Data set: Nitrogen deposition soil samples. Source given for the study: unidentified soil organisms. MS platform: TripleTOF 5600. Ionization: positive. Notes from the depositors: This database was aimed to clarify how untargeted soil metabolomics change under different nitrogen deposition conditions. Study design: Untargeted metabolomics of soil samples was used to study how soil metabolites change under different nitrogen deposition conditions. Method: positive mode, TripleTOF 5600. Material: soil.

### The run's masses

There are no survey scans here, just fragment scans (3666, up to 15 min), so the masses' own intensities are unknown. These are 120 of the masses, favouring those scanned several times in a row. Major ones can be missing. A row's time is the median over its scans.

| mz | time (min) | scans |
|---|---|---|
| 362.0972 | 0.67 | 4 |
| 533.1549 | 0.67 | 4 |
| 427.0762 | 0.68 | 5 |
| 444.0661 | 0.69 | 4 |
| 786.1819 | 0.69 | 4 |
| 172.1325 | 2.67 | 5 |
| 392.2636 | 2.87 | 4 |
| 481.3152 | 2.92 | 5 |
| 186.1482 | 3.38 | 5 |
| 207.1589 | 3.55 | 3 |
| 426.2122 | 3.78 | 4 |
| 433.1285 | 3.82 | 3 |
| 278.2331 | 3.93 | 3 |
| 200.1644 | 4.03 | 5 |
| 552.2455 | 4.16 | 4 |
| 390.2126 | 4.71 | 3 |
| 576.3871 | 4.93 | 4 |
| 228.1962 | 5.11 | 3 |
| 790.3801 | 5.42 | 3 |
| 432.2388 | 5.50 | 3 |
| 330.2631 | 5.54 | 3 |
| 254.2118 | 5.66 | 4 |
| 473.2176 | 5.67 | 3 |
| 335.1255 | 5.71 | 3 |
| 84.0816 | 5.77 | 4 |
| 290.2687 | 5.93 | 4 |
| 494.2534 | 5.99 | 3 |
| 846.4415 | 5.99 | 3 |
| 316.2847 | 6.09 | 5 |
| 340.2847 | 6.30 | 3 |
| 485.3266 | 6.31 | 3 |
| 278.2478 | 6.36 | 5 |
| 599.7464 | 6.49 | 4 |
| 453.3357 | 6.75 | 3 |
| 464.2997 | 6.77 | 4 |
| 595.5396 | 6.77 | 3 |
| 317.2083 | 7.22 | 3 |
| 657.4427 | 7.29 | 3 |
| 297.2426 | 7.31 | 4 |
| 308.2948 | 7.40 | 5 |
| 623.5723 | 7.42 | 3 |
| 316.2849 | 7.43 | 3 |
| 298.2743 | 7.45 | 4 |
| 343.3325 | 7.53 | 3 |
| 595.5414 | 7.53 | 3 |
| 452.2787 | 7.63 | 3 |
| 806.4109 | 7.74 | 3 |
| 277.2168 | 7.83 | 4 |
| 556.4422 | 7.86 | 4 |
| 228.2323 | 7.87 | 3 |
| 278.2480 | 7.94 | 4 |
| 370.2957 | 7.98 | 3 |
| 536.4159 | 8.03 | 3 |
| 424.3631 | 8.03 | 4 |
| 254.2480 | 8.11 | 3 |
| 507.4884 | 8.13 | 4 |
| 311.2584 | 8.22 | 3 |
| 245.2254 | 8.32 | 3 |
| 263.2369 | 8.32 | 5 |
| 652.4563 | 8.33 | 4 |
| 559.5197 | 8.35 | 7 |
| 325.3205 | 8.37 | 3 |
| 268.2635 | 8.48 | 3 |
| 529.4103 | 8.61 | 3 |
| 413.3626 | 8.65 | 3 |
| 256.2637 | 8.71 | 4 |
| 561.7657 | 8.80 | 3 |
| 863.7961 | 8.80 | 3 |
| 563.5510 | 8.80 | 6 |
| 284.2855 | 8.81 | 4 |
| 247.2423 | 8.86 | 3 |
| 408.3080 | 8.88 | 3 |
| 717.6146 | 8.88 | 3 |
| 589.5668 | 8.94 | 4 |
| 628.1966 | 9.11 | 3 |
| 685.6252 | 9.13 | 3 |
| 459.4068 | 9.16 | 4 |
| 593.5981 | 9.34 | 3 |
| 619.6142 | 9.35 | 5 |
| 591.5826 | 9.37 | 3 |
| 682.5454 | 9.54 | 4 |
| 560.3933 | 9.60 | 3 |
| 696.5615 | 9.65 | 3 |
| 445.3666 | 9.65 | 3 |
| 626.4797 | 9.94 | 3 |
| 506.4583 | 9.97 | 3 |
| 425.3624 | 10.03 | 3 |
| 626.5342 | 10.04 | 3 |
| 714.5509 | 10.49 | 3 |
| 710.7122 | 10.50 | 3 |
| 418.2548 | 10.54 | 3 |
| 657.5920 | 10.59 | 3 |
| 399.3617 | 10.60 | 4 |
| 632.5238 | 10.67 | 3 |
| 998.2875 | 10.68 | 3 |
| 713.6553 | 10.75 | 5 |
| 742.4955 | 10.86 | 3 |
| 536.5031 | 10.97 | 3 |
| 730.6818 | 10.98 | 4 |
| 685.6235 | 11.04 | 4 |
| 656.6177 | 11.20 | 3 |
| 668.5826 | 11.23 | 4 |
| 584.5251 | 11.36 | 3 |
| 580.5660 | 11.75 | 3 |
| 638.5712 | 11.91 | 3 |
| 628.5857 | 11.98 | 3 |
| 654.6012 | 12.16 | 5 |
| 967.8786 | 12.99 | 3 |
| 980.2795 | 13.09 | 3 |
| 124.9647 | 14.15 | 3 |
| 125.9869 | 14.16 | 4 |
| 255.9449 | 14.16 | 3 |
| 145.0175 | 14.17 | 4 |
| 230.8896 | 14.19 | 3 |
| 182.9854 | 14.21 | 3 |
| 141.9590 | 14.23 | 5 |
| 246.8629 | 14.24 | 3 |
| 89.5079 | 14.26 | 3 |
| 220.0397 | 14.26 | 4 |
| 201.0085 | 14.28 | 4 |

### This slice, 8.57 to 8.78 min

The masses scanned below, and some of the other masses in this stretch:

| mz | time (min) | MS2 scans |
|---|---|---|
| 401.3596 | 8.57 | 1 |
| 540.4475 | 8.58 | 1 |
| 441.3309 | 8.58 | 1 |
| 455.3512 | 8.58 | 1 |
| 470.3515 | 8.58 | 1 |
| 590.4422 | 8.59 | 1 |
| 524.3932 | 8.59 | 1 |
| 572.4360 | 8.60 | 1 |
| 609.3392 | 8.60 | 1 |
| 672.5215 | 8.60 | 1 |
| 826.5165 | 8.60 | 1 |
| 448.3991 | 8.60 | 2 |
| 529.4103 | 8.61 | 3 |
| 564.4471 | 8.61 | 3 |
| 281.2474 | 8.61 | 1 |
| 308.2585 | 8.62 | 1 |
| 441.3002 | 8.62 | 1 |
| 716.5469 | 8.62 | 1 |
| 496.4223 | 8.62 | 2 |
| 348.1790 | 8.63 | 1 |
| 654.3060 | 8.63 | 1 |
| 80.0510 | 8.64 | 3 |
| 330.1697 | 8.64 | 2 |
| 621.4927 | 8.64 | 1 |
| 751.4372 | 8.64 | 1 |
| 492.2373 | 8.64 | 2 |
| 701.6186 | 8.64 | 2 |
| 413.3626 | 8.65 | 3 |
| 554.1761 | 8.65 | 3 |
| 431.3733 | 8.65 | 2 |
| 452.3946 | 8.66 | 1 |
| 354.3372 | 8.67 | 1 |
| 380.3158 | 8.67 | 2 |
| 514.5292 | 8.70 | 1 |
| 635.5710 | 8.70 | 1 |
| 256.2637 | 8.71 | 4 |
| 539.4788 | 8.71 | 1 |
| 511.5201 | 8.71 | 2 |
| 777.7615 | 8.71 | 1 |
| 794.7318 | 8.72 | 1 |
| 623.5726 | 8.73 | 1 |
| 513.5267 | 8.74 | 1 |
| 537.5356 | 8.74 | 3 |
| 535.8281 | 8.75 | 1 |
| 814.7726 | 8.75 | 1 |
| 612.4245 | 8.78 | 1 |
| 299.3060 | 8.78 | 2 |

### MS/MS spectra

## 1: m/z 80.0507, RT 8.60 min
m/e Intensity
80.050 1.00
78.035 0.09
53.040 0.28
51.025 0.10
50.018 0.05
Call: The ion is C5H6N+.

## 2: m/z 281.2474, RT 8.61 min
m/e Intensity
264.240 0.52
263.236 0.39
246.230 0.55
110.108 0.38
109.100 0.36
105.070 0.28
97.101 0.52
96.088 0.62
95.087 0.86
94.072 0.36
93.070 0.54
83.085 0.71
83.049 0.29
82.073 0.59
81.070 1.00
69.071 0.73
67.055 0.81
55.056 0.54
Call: The ion is C18H33O2+. Some main peaks are unassigned, so the spectrum may be mixed.

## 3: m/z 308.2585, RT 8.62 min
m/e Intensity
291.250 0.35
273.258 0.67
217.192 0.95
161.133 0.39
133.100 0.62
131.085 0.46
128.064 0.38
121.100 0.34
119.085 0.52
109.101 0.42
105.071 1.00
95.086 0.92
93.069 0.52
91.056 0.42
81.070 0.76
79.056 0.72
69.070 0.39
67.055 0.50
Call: The ion is C19H34NO2+. Confidence 1.00.
Chance of each structure for C19H30O2 [M+NH4]+: Dihydrotestosterone, CC12CCC3C(CCC4CC(=O)CCC43C)C1CCC2O 0.07; 3-Hydroxyandrostan-16-one, CC12CCC3C(CCC4CC(O)CCC43C)C1CC(=O)C2 0.04; Androsterone, CC12CCC3C(CCC4CC(O)CCC43C)C1CCC2=O 0.04; none of these 0.85
Assigned peaks: 161.133 C12H17+; 133.100 C10H13+; 131.085 C10H11+; 119.085 C9H11+; 109.101 C8H13+; 105.071 C8H9+; 95.086 C7H11+; 93.069 C7H9+; 81.070 C6H9+; 69.070 C5H9+; 67.055 C5H7+

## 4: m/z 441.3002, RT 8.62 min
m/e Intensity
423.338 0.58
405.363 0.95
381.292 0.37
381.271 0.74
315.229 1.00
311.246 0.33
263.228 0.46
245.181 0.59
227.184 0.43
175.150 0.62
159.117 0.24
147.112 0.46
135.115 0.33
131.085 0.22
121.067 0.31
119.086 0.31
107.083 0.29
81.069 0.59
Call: Ion formula probably C28H41O4+. Some main peaks are unassigned, so the spectrum may be mixed.

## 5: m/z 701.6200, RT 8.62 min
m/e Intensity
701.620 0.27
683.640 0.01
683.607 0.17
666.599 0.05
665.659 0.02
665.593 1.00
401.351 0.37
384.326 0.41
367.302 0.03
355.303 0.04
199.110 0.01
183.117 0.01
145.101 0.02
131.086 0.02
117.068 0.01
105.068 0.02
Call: [M+H]+ of C44H80N2O4; a weak lead is CCCCCCC(O)CCCCCCCCCCC(=O)NCc1cccc(CNC(=O)CCCCCCCCCCC(O)CCCCCC)c1 or something close to it. Confidence 0.55. Class: Fatty Acyls.
Assigned peaks: 701.620 precursor; 683.607 C44H79N2O3+; 665.593 C44H77N2O2+; 401.351 C26H45N2O+; 384.326 C26H42NO+

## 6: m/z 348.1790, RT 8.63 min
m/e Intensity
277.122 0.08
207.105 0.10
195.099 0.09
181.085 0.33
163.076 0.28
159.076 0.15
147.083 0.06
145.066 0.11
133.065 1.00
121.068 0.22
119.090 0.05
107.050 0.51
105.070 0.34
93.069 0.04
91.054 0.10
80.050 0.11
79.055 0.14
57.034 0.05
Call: C19H26NO5+; most likely C19H22O5 as [M+NH4]+. No structure assigned. Confidence 0.74.
Chance of each structure for C19H22O5 [M+NH4]+: OCC(O)COc1ccc(Cc2ccc(OCC3CO3)cc2)cc1 0.13; OCC(O)COc1ccccc1Cc1ccccc1OCC1CO1 0.06; OCC(O)COc1ccccc1Cc1ccc(OCC2CO2)cc1 0.05; none of these 0.76
Assigned peaks: 277.122 C19H17O2+; 181.085 C10H13O3+; 163.076 C10H11O2+; 133.065 C9H9O+; 107.050 C7H7O+; 105.070 C8H9+; 93.069 C7H9+; 91.054 C7H7+; 79.055 C6H7+; 57.034 C3H5O+

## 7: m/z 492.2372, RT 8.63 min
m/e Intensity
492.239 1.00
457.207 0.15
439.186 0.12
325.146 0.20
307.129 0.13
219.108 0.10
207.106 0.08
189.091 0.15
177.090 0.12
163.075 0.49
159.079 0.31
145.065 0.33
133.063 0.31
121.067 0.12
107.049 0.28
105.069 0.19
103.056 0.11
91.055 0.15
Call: The ion is C29H34NO6+. This scan alone may not settle the call.

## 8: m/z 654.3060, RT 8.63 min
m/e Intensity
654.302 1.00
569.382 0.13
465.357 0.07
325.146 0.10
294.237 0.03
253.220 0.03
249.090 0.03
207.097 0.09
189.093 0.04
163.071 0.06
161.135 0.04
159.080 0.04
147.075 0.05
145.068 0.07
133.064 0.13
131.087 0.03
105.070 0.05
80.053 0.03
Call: Ion formula probably C39H44NO8+.

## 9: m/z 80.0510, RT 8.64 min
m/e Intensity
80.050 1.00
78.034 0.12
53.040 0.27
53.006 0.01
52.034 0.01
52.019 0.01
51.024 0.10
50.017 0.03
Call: The ion is C5H6N+.

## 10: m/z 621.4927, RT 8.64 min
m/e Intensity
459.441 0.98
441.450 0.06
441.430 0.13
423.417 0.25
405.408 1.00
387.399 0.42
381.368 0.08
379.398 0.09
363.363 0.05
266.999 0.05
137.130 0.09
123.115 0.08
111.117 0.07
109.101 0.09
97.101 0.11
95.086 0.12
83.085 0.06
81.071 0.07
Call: Losses from the precursor: C6H10O5 to 459.441, C6H12O6 to 441.430. Small ions: 111.117 C8H15+, 97.101 C7H13+, 95.086 C7H11+, 83.085 C6H11+, 81.071 C6H9+. No formula scored well. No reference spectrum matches.

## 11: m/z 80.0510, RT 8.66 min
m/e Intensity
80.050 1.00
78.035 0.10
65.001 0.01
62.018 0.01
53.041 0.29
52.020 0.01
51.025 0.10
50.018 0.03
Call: The ion is C5H6N+.

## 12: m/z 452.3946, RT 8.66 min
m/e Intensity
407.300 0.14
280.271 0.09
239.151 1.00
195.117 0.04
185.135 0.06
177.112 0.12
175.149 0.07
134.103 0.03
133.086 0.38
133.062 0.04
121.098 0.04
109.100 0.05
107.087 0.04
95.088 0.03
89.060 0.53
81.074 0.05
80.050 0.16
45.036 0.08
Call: C24H54NO6+; most likely C24H50O6 as [M+NH4]+. No structure assigned. Confidence 0.93.
Assigned peaks: 175.149 C13H19+; 109.100 C8H13+

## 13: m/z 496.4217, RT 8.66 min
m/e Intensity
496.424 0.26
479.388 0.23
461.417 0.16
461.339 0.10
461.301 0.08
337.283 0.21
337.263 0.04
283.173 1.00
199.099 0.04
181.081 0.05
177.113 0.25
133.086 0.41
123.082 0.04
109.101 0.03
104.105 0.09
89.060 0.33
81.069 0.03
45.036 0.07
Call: C26H58NO7+; most likely C26H54O7 as [M+NH4]+. No structure assigned. This scan alone may not settle the call. Confidence 0.85.
Chance of each structure for C26H54O7 [M+NH4]+: 3,6,9,12,15,18-Hexaoxadotriacontan-1-ol, CCCCCCCCCCCCCCOCCOCCOCCOCCOCCOCCO 0.28; CCCCCCCCCCCCC(C)OCCOCCOCCOCCOCCOCCO (in silico) 0.05; none of these 0.67
Assigned peaks: 496.424 precursor; 283.173 C12H27O7+

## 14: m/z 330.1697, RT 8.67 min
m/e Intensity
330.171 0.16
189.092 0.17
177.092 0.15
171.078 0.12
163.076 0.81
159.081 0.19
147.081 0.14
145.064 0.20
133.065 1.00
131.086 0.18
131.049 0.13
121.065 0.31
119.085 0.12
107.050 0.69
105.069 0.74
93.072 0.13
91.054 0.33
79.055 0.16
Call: [M+NH4]+ of C19H20O4; a weak lead is c1cc(OCC2CO2)ccc1Cc1ccc(OCC2CO2)cc1 or something close to it. Confidence 0.56.
Chance of each structure for C19H20O4 [M+NH4]+: c1cc(OCC2CO2)ccc1Cc1ccc(OCC2CO2)cc1 0.30; c1ccc(OCC2CO2)c(Cc2ccccc2OCC2CO2)c1 0.12; c1ccc(OCC2CO2)c(Cc2ccc(OCC3CO3)cc2)c1 0.07; none of these 0.51
Assigned peaks: 330.171 precursor; 189.092 C12H13O2+; 177.092 C11H13O2+; 163.076 C10H11O2+; 159.081 C11H11O+; 147.081 C10H11O+; 145.064 C10H9O+; 133.065 C9H9O+; 131.086 C10H11+; 131.049 C9H7O+; 121.065 C8H9O+; 119.085 C9H11+; 107.050 C7H7O+; 105.069 C8H9+; 91.054 C7H7+; 79.055 C6H7+

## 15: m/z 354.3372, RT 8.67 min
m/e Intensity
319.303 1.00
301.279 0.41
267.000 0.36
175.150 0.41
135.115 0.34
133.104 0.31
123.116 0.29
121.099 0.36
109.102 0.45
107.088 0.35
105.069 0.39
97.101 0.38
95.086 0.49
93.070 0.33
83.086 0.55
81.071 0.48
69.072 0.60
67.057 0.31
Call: Ion formula probably C22H44NO2+. This scan alone may not settle the call.

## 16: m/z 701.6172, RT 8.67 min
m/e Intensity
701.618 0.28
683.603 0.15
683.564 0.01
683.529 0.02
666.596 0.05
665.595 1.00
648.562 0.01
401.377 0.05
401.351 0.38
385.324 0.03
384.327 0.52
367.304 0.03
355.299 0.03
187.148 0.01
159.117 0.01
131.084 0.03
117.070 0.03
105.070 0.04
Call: [M+H]+ of C44H80N2O4; a weak lead is CCCCCCC(O)CCCCCCCCCCC(=O)NCc1cccc(CNC(=O)CCCCCCCCCCC(O)CCCCCC)c1 or something close to it. Confidence 0.55.
Assigned peaks: 701.618 precursor; 665.595 C44H77N2O2+; 401.377 C28H49O+; 401.351 C26H45N2O+; 384.327 C26H42NO+

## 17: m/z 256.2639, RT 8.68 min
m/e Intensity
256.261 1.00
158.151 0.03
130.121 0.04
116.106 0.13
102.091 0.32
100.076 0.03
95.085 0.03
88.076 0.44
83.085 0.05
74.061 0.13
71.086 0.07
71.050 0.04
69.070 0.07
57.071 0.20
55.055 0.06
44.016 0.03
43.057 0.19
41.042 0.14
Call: Tentative formulas, best first: C16H34NO+ 0.67. The first would be C16H33NO as [M+H]+. Under C16H34NO+: peaks explained: 130.121 C7H16NO+, 116.106 C6H14NO+, 102.091 C5H12NO+, 100.076 C5H10NO+, 95.085 C7H11+, 88.076 C4H10NO+, 83.085 C6H11+, 74.061 C3H8NO+, 71.086 C5H11+, 71.050 C4H7O+, 69.070 C5H9+, 57.071 C4H9+. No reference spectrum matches.

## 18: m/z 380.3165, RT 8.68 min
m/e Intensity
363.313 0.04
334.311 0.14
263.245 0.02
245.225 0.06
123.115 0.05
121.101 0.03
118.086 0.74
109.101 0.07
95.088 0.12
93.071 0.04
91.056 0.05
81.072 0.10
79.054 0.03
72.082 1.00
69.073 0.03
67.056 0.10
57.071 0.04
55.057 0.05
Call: Ion formula probably C23H42NO3+. This ion alone may not settle the call. Some main peaks are unassigned, so the spectrum may be mixed.

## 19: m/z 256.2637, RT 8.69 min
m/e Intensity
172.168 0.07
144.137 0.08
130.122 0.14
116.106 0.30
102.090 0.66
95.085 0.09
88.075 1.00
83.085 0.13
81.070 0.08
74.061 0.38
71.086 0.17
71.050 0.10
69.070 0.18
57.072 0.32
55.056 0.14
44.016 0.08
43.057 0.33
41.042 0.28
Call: Tentative formulas, best first: C16H34NO+ 0.86. The first would be C16H33NO as [M+H]+. Under C16H34NO+: assigned product ions: 130.122 C7H16NO+, 102.090 C5H12NO+, 95.085 C7H11+, 88.075 C4H10NO+, 83.085 C6H11+, 81.070 C6H9+, 74.061 C3H8NO+, 71.086 C5H11+, 71.050 C4H7O+, 69.070 C5H9+. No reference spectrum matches.

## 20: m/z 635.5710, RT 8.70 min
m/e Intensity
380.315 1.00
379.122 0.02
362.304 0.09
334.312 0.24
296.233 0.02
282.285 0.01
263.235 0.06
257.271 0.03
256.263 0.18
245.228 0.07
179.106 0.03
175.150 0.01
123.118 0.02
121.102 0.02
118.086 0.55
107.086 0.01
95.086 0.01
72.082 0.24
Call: Small ions: 118.086 C5H12NO2+. Tentative formulas, best first: C39H75N2O4+ 0.36. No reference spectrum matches.

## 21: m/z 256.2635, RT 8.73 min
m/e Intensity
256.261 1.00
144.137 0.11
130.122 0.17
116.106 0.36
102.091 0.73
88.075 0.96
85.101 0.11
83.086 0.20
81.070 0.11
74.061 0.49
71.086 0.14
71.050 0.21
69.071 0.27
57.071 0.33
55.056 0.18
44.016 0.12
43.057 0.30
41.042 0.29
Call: Tentative formulas, best first: C16H34NO+ 0.73. The first would be C16H33NO as [M+H]+. Under C16H34NO+: peaks explained: 130.122 C7H16NO+, 116.106 C6H14NO+, 102.091 C5H12NO+, 88.075 C4H10NO+, 85.101 C6H13+, 83.086 C6H11+, 81.070 C6H9+, 74.061 C3H8NO+, 71.086 C5H11+, 71.050 C4H7O+, 69.071 C5H9+. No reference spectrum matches.

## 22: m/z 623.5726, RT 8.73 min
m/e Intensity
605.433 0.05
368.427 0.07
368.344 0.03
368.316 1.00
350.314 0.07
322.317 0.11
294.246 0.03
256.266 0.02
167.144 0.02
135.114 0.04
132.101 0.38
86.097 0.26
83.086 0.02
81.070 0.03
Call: Ion formula probably C38H75N2O4+. Confidence 0.85.
Assigned peaks: 368.427 C25H54N+; 368.316 C22H42NO3+; 135.114 C5H15N2O2+; 132.101 C6H14NO2+; 86.097 C5H12N+

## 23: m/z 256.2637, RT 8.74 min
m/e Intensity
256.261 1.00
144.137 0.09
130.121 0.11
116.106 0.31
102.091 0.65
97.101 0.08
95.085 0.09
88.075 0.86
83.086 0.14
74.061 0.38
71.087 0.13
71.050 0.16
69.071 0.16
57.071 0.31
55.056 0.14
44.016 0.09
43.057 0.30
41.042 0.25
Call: Tentative formulas, best first: C16H34NO+ 0.66. The first would be C16H33NO as [M+H]+. Under C16H34NO+: fragments: 116.106 C6H14NO+, 102.091 C5H12NO+, 97.101 C7H13+, 95.085 C7H11+, 88.075 C4H10NO+, 83.086 C6H11+, 74.061 C3H8NO+, 71.087 C5H11+, 71.050 C4H7O+, 69.071 C5H9+. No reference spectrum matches.

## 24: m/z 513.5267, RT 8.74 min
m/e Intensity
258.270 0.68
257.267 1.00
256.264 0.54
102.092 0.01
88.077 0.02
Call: The ion is C32H67N2O2+. The selected precursor is its M+2 isotope peak.

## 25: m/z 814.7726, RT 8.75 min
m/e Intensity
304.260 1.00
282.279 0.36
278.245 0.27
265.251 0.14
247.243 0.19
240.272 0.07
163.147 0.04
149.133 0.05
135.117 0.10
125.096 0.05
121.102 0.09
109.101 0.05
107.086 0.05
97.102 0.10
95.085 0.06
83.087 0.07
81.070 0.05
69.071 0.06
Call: Small ions: 149.133 C11H17+, 135.117 C10H15+, 121.102 C9H13+, 107.086 C8H11+, 97.102 C7H13+, 83.087 C6H11+, 69.071 C5H9+. No formula scored well. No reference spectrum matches.

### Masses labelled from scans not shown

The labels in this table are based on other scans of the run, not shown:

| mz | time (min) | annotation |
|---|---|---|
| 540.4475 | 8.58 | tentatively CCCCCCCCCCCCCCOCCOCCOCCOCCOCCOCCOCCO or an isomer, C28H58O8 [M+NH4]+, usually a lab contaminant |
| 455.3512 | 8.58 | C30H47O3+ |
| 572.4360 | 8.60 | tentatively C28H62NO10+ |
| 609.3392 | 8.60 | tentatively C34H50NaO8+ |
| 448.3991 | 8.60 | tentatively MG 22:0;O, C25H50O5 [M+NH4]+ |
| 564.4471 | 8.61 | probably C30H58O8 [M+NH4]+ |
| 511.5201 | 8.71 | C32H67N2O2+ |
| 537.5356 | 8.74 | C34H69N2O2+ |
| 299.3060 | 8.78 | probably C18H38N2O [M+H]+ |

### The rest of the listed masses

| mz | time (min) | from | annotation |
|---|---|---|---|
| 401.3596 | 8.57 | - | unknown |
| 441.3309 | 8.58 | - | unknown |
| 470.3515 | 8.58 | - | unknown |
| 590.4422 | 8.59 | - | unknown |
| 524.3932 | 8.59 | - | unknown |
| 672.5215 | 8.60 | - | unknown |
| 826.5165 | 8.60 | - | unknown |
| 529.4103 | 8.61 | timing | probably [M+H-H2O]+ of the molecule that gives 564.4471 (C30H58O8) |
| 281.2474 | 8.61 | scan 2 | probably C18H33O2+ (the spectrum may be mixed) |
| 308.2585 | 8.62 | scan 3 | C19H34NO2+ |
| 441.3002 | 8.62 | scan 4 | tentatively C28H41O4+ (the spectrum may be mixed) |
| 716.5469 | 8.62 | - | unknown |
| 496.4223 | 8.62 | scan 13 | probably C26H54O7 [M+NH4]+ |
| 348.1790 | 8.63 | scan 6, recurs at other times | probably C19H22O5 [M+NH4]+ (perhaps background, or a peak's tail) |
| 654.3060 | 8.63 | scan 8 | tentatively C39H44NO8+ |
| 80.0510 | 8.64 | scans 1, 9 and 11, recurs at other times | probably C5H6N+ (perhaps background, or a peak's tail) |
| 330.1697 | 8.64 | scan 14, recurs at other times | tentatively c1cc(OCC2CO2)ccc1Cc1ccc(OCC2CO2)cc1 or an isomer, C19H20O4 [M+NH4]+, usually a lab contaminant (perhaps background, or a peak's tail) |
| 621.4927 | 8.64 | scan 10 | unknown |
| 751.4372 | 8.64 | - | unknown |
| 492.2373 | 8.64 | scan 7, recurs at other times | probably C29H34NO6+ (perhaps background, or a peak's tail) |
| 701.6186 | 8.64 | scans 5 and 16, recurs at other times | tentatively CCCCCCC(O)CCCCCCCCCCC(=O)NCc1cccc(CNC(=O)CCCCCCCCCCC(O)CCCCCC)c1 or an isomer, C44H80N2O4 [M+H]+, usually a lab contaminant (perhaps background, or a peak's tail) |
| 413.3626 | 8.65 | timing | probably [M+H-H2O]+ of the molecule that gives 448.3991 (tentatively MG 22:0;O) |
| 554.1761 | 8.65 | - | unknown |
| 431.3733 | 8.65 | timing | probably [M+H]+ of the molecule that gives 448.3991 (tentatively MG 22:0;O) |
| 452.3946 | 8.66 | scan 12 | probably C24H50O6 [M+NH4]+ |
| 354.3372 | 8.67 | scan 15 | tentatively C22H44NO2+ |
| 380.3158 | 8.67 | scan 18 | tentatively C23H42NO3+ (the spectrum may be mixed) |
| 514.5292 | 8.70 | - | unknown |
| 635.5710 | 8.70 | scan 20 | unknown |
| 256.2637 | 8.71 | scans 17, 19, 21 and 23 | unknown |
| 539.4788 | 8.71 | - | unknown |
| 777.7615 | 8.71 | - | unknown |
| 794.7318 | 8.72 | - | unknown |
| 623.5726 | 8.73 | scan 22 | tentatively C38H75N2O4+ |
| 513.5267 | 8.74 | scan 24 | perhaps an isotope peak of C32H67N2O2+ |
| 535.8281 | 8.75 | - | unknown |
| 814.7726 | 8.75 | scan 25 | unknown |
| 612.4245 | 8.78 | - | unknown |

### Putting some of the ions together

- At 8.60 min, 3 masses probably come from one molecule, tentatively MG 22:0;O (C25H50O5): 448.3991 [M+NH4]+, 431.3733 [M+H]+ and 413.3626 [M+H-H2O]+.
- At 8.61 min, 2 masses probably come from one molecule, C30H58O8: 564.4471 [M+NH4]+ and 529.4103 [M+H-H2O]+.